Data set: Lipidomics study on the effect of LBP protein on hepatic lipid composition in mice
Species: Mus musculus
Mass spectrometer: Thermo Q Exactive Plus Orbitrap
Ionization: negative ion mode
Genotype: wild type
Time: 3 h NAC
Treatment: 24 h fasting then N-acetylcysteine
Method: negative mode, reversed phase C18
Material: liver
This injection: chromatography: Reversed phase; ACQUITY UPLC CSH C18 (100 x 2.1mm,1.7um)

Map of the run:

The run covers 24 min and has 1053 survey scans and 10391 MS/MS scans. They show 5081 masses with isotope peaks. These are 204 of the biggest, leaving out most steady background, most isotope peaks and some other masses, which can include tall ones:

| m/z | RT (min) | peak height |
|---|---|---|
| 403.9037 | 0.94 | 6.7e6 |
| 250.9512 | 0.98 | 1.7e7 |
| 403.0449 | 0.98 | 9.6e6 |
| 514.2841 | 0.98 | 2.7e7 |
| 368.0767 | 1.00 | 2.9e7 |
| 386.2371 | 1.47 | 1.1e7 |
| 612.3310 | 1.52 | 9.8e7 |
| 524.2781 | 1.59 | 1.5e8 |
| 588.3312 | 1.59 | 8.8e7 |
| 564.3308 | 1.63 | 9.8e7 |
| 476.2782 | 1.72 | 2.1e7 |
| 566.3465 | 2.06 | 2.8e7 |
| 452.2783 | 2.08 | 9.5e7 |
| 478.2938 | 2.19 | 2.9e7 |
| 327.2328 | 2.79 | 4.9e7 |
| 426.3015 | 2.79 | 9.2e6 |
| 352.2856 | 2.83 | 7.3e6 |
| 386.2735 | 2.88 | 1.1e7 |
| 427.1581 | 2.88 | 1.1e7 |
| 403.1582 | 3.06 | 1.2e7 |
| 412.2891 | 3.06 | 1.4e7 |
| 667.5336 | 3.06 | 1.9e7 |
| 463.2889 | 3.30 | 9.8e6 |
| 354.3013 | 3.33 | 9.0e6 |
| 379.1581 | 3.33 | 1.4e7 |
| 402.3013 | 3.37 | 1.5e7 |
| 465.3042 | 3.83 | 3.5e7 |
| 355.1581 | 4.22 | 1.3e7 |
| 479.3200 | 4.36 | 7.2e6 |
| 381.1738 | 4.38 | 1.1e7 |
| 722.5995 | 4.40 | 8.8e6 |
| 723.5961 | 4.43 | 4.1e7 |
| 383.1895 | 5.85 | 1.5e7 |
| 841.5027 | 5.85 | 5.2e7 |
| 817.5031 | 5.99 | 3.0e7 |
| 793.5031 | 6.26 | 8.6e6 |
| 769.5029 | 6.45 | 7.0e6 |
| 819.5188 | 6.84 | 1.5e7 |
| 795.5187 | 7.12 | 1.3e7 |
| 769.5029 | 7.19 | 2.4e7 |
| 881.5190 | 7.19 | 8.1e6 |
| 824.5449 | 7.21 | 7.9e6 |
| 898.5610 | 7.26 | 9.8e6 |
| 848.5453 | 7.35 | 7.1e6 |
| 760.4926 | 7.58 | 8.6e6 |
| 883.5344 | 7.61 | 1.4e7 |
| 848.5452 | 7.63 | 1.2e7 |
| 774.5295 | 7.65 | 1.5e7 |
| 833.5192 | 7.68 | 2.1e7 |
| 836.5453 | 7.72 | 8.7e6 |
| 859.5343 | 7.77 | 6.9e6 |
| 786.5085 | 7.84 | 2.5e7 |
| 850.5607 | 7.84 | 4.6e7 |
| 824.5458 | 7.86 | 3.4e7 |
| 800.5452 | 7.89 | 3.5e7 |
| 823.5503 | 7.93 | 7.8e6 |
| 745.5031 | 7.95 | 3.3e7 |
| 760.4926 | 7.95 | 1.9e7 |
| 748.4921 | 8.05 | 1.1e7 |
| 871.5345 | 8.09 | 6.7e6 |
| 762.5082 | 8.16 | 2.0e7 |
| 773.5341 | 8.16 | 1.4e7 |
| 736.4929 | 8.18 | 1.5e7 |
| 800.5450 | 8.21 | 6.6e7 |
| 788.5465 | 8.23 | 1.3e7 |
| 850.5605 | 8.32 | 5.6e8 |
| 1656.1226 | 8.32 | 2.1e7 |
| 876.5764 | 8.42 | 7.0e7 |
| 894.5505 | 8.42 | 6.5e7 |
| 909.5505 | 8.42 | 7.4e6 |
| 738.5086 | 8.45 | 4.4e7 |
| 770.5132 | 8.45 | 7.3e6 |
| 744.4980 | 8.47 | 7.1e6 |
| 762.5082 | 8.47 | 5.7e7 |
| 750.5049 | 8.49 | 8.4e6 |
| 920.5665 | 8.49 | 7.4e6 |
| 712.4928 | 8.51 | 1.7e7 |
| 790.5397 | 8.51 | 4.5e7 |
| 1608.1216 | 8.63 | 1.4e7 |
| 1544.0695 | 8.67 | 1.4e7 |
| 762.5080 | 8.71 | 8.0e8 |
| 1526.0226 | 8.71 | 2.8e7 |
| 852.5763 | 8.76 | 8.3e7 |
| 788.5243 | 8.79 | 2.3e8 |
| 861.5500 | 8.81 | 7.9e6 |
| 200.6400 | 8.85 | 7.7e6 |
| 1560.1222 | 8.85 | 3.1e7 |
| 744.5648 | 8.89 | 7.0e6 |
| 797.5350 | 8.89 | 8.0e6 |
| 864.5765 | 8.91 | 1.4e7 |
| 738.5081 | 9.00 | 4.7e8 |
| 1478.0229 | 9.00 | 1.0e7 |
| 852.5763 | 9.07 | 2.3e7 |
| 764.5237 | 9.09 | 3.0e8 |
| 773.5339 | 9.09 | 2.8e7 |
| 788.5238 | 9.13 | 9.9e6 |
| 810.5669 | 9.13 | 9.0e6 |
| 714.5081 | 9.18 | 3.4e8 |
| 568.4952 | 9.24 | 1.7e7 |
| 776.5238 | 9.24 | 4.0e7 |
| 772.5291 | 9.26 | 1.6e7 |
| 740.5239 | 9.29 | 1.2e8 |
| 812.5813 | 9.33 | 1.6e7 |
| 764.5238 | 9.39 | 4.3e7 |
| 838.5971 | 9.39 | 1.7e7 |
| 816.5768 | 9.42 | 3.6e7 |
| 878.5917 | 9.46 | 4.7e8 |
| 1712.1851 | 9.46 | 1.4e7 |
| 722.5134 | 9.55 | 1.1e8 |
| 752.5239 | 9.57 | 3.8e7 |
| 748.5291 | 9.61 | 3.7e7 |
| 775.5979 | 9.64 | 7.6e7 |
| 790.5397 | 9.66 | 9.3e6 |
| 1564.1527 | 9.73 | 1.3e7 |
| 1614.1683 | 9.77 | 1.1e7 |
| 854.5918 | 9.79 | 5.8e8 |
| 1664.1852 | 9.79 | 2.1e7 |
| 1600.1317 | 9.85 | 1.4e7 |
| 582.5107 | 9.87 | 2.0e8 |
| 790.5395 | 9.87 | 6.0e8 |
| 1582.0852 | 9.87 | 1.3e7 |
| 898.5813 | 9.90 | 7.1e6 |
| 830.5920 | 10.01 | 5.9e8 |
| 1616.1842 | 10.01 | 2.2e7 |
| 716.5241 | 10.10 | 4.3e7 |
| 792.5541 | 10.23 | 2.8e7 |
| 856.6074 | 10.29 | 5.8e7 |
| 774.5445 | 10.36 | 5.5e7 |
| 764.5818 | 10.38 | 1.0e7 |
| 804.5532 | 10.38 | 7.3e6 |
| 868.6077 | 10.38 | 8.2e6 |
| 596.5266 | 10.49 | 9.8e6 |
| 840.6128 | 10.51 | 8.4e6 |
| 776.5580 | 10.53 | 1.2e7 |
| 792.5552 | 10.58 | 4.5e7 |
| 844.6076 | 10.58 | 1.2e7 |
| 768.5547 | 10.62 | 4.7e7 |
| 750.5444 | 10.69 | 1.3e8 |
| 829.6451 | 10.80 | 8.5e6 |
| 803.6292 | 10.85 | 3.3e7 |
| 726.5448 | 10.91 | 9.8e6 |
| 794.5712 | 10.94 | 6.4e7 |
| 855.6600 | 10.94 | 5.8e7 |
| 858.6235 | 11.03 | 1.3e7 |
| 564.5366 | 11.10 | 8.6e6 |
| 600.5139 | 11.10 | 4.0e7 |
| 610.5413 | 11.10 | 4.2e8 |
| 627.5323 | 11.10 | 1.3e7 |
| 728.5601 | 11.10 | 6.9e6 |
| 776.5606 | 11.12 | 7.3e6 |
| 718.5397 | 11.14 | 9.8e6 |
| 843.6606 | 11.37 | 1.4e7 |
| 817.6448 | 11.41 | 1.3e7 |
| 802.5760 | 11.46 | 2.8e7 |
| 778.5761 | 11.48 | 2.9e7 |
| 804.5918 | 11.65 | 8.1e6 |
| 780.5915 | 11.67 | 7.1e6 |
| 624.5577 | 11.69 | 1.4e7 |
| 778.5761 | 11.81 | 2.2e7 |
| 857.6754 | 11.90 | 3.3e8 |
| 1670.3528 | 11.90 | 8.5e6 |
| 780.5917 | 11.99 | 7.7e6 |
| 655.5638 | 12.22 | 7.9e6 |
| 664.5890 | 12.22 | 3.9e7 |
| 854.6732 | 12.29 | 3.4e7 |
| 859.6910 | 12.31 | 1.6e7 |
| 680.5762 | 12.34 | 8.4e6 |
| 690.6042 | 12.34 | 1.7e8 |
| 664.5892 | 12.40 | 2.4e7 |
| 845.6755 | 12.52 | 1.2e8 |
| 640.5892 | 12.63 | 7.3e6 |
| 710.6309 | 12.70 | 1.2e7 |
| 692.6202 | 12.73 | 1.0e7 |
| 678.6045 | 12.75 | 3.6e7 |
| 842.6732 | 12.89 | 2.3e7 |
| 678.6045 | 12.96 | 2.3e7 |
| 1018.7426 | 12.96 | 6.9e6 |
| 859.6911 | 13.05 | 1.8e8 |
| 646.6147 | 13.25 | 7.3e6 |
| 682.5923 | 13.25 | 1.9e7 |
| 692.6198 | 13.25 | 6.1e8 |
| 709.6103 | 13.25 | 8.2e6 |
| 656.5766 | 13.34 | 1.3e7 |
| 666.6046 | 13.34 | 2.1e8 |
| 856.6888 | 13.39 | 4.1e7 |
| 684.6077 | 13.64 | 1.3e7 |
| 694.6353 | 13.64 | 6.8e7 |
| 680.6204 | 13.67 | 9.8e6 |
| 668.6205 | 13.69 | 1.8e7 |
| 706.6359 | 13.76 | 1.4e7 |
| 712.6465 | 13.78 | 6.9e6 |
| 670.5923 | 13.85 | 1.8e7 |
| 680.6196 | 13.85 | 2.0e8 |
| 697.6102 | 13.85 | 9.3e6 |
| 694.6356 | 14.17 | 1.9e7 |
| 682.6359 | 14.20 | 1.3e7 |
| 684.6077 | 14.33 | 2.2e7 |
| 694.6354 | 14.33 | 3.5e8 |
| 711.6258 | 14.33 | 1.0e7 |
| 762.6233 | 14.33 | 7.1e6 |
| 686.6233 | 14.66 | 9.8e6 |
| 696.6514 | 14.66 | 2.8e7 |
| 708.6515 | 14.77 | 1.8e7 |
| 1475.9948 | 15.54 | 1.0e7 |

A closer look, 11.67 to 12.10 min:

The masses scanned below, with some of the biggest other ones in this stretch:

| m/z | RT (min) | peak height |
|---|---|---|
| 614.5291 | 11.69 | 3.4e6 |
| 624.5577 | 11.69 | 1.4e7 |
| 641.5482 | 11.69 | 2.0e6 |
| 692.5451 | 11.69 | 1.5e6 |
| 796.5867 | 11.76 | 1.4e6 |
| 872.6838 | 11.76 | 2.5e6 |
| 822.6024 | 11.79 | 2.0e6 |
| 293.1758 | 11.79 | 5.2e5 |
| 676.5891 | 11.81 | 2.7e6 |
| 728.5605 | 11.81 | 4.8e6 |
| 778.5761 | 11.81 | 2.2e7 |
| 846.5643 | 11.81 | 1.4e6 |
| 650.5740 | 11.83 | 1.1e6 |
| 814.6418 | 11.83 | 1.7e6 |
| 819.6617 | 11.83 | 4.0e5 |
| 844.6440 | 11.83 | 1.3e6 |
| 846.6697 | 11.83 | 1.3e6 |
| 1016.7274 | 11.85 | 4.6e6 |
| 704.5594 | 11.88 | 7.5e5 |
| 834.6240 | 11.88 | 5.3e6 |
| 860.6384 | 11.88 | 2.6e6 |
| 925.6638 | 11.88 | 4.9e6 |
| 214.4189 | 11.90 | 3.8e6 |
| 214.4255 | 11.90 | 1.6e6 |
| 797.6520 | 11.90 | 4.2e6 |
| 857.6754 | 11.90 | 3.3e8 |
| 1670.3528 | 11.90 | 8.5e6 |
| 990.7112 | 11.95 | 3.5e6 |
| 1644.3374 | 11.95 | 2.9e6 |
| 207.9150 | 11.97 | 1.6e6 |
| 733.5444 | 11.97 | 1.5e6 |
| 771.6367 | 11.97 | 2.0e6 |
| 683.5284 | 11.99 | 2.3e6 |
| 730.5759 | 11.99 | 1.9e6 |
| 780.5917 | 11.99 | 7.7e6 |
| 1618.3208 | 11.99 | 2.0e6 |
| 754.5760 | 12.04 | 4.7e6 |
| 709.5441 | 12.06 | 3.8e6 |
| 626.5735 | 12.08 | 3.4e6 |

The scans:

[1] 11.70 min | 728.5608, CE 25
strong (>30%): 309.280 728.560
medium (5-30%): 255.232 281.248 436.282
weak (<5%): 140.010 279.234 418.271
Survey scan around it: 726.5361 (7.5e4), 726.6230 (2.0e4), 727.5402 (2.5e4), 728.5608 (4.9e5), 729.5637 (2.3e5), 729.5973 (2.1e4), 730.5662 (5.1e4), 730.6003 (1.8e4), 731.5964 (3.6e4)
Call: Composition C41H79NO7P-; not identified further. Confidence 1.00. Class: Glycerophospholipids.
Assigned peaks: 255.232: C16H31O2-; 281.248: C18H33O2-; 309.280: C20H37O2-; 436.282: C21H43NO6P-; 728.560: C41H79NO7P- (precursor)

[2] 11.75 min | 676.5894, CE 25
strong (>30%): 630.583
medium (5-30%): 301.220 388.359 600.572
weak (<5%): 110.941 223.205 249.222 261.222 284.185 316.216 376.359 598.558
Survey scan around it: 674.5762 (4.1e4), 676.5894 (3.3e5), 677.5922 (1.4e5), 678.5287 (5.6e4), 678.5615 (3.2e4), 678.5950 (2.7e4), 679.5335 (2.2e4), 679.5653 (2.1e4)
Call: Composition C42H78NO5-; not identified further. Confidence 1.00. Class: Sphingolipids.
Assigned peaks: 388.359: C26H46NO-; 600.572: C40H74NO2- (loss of C2H4O3); 630.583: C41H76NO3- (loss of CH2O2)

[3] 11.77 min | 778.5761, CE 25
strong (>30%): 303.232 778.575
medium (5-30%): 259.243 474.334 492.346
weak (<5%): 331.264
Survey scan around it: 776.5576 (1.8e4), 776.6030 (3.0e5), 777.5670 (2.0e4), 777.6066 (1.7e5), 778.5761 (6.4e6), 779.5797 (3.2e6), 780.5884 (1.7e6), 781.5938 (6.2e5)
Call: Ion C45H81NO7P-, likely [M-H]- of C45H82NO7P; structure open. Confidence 0.99. Class: Glycerophospholipids.
Assigned peaks: 259.243: C19H31-; 303.232: C20H31O2-; 474.334: C25H49NO5P-; 492.346: C25H51NO6P-; 778.575: C45H81NO7P- (precursor)

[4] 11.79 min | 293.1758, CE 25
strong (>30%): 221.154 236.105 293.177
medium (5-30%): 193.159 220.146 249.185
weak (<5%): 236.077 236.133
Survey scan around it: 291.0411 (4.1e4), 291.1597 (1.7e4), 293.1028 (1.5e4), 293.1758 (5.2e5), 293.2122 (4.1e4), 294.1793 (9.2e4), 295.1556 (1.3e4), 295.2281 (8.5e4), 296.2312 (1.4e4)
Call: Composition C17H25O4-; not identified further. Confidence 1.00.
Assigned peaks: 193.159: C13H21O- (loss of C4H4O3); 220.146: C14H20O2-•; 221.154: C14H21O2- (loss of C3H4O2); 236.105: C13H16O4-•; 249.185: C16H25O2- (loss of CO2); 293.177: C17H25O4- (precursor)

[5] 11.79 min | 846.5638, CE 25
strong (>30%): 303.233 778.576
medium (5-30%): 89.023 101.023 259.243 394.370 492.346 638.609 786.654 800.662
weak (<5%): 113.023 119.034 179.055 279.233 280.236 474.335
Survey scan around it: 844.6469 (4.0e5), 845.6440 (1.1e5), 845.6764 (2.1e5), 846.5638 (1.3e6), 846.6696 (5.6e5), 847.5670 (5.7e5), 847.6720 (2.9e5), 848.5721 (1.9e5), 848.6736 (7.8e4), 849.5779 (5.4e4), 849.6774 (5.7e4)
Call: Comes out with scan 3, and together they fit one molecule, C45H82NO7P, as [M-H]- there and [M-H+HCOONa]- here. [M-H+HCOONa]- of PE O-40:5, C45H82NO7P. This ion alone may not settle the call. Confidence 0.91.
Assigned peaks: 101.023: C4H5O3-; 259.243: C19H31-; 303.233: C20H31O2-; 394.370: C25H48NO2-; 638.609: C40H80NO4-; 778.576: C45H81NO7P- (loss of CHNaO2)

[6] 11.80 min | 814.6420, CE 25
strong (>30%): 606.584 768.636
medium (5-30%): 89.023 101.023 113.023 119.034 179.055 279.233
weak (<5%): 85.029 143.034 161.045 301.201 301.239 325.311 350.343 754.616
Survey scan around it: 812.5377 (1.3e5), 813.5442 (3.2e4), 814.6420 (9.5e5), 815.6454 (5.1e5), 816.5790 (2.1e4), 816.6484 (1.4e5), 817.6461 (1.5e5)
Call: Composition C46H88NO10-; not identified further. Confidence 1.00.
Assigned peaks: 101.023: C4H5O3-; 119.034: C4H7O4-; 143.034: C6H7O4-; 179.055: C6H11O6-; 279.233: C18H31O2-; 325.311: C21H41O2-; 606.584: C39H76NO3-; 768.636: C45H86NO8- (loss of CH2O2)

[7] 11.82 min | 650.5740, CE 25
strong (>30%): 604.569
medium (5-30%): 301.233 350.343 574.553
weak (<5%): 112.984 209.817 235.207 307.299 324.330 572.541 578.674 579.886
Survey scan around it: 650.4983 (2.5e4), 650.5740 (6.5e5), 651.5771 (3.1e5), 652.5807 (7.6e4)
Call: Composition C40H76NO5-; not identified further. Confidence 1.00.
Assigned peaks: 235.207: C16H27O-; 350.343: C23H44NO-; 604.569: C39H74NO3- (loss of CH2O2)

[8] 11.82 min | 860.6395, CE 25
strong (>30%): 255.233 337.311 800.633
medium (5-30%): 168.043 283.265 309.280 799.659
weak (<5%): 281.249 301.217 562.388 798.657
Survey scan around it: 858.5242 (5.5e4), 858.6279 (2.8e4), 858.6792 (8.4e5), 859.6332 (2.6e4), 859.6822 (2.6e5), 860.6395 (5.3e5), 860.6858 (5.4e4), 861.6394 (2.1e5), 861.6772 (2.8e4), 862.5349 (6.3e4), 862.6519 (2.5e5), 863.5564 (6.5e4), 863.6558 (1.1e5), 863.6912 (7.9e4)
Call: Composition C47H91NO10P-; not identified further. Confidence 0.97. Class: Glycerophospholipids.
Assigned peaks: 168.043: C4H11NO4P-; 255.233: C16H31O2-; 283.265: C18H35O2-; 301.217: C20H29O2-; 309.280: C20H37O2-; 337.311: C22H41O2-

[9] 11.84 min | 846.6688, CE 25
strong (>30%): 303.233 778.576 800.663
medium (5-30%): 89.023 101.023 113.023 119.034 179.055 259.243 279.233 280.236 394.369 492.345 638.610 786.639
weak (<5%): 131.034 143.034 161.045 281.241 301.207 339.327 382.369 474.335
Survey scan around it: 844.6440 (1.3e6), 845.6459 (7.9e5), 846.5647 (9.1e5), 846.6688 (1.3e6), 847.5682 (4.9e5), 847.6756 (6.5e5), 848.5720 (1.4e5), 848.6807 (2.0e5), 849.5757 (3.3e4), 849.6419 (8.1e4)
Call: Composition C47H92NO11-; not identified further. Confidence 0.98. Class: Fatty Acyls.
Assigned peaks: 101.023: C4H5O3-; 113.023: C5H5O3-; 119.034: C4H7O4-; 143.034: C6H7O4-; 161.045: C6H9O5-; 179.055: C6H11O6-; 259.243: C19H31-; 279.233: C18H31O2-; 303.233: C20H31O2-; 394.369: C25H48NO2-; 638.610: C40H80NO4-; 800.663: C46H90NO9- (loss of CH2O2)

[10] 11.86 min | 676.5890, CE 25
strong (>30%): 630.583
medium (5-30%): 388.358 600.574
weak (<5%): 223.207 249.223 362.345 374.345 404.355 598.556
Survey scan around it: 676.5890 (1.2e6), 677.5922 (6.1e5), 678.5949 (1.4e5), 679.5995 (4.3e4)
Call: Composition C42H78NO5-; not identified further. Confidence 1.00. Class: Sphingolipids.
Assigned peaks: 388.358: C26H46NO-; 600.574: C40H74NO2- (loss of C2H4O3); 630.583: C41H76NO3- (loss of CH2O2)

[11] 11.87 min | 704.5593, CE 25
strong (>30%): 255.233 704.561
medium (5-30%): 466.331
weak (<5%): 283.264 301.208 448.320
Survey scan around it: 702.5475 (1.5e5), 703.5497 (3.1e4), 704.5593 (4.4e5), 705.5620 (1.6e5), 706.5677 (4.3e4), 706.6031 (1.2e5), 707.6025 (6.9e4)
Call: Composition C39H79NO7P-; not identified further. Confidence 0.98. Class: Glycerophospholipids.
Assigned peaks: 255.233: C16H31O2-; 466.331: C23H49NO6P-; 704.561: C39H79NO7P- (precursor)

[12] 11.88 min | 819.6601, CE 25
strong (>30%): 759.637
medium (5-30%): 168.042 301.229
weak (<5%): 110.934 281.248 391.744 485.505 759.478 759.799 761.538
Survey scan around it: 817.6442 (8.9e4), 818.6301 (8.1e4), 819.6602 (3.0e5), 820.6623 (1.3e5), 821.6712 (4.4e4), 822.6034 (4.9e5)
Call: [M+HCOO]- of SM 39:0;O2, C44H91N2O6P (rule-based lipid annotation).
Assigned peaks: 168.042: C4H11NO4P-; 759.637: C43H88N2O6P- (loss of C2H4O2)

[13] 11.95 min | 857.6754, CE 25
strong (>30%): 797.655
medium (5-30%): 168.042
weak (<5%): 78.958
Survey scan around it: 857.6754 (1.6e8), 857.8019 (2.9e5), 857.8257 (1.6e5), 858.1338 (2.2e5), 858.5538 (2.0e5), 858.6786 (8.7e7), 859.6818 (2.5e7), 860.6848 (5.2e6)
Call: [M+HCOO]- of SM 42:2;O2, C47H93N2O6P. Confidence 1.00.
Assigned peaks: 168.042: C4H11NO4P-; 797.655: C46H90N2O6P- (loss of C2H4O2)

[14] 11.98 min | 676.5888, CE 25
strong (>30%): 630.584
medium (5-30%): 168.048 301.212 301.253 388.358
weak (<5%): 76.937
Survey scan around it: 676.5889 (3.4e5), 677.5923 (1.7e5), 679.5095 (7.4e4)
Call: Ion formula probably C42H78NO5-. Confidence 0.90.
Assigned peaks: 301.253: C21H33O-; 388.358: C26H46NO-; 630.584: C41H76NO3- (loss of CH2O2)

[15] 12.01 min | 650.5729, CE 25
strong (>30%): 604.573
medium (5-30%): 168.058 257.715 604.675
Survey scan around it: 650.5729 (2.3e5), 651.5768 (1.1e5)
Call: Ion formula probably C40H76NO5-.

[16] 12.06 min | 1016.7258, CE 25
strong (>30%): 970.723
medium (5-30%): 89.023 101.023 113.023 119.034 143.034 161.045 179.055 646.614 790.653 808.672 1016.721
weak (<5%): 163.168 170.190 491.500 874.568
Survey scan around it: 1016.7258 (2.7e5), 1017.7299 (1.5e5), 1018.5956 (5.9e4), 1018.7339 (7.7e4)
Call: Composition C55H102NO15-; not identified further.

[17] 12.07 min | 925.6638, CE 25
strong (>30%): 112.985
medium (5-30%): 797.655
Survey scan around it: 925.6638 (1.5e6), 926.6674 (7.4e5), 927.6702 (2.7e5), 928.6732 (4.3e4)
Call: Appears at about the same time as scan 13, and the two masses fit one molecule, C47H93N2O6P, as [M+HCOO]- there and [M+HCOO+HCOONa]- here. That would make the ion C49H95N2NaO10P-.
Assigned peaks: 112.985: C2H2NaO4-; 797.655: C46H90N2O6P- (loss of C3H5NaO4)

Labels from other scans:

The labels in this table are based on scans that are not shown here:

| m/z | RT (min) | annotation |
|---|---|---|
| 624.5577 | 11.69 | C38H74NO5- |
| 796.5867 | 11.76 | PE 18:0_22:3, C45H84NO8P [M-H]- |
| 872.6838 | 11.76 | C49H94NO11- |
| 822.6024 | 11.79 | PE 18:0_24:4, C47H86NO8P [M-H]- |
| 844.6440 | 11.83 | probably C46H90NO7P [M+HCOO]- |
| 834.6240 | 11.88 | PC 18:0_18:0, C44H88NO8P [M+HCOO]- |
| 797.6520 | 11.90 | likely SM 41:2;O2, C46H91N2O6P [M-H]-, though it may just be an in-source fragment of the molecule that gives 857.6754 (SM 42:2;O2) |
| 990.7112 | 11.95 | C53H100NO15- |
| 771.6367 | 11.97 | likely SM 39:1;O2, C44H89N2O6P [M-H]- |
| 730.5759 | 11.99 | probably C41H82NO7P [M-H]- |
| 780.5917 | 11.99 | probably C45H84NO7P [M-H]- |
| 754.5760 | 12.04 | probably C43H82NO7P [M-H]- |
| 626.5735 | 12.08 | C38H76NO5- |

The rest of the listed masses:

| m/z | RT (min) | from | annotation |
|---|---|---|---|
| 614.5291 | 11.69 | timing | probably [M+Cl]- of the molecule that gives 624.5577 (C37H73NO3) |
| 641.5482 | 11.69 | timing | probably [M+NO3]- of the molecule that gives 624.5577 (C37H73NO3) |
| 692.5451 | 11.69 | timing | probably [M+HCOO+HCOONa]- of the molecule that gives 624.5577 (C37H73NO3) |
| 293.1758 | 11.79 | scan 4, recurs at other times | C17H25O4- (perhaps background, or a peak's tail) |
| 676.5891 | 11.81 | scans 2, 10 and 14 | C42H78NO5- |
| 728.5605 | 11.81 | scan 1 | C41H79NO7P- |
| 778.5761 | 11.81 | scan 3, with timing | probably [M-H]- of the molecule that gives 846.5643 (likely PE O-40:5) |
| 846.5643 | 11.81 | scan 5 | likely PE O-40:5, C45H82NO7P [M-H+HCOONa]- |
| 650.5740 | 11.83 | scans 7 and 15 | C40H76NO5- |
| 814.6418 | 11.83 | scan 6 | C46H88NO10- |
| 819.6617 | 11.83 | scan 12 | SM 39:0;O2, C44H91N2O6P [M+HCOO]- |
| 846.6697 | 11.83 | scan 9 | C47H92NO11- |
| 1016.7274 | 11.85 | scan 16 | probably C55H102NO15- |
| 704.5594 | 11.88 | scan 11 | C39H79NO7P- |
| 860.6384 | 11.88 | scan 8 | C47H91NO10P- |
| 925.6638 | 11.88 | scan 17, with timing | probably [M+HCOO+HCOONa]- of the molecule that gives 857.6754 (SM 42:2;O2) |
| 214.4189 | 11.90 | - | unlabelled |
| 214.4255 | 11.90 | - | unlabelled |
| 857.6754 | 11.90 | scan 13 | SM 42:2;O2, C47H93N2O6P [M+HCOO]- |
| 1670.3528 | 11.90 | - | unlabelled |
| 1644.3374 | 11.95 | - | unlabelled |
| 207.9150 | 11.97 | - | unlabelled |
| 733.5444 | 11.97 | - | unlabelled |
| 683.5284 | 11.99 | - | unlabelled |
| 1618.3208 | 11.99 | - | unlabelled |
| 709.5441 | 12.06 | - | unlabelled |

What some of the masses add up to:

- At 11.69 min, 4 masses probably come from one molecule, C37H73NO3: 624.5577 [M+HCOO]-, 614.5291 [M+Cl]-, 641.5482 [M+NO3]- and 692.5451 [M+HCOO+HCOONa]-.
- At 11.81 min, 2 masses probably come from one molecule, likely PE O-40:5 (C45H82NO7P): 846.5643 [M-H+HCOONa]- and 778.5761 [M-H]-.
- At 11.90 min, 2 masses probably come from one molecule, SM 42:2;O2 (C47H93N2O6P): 857.6754 [M+HCOO]- and 925.6638 [M+HCOO+HCOONa]-.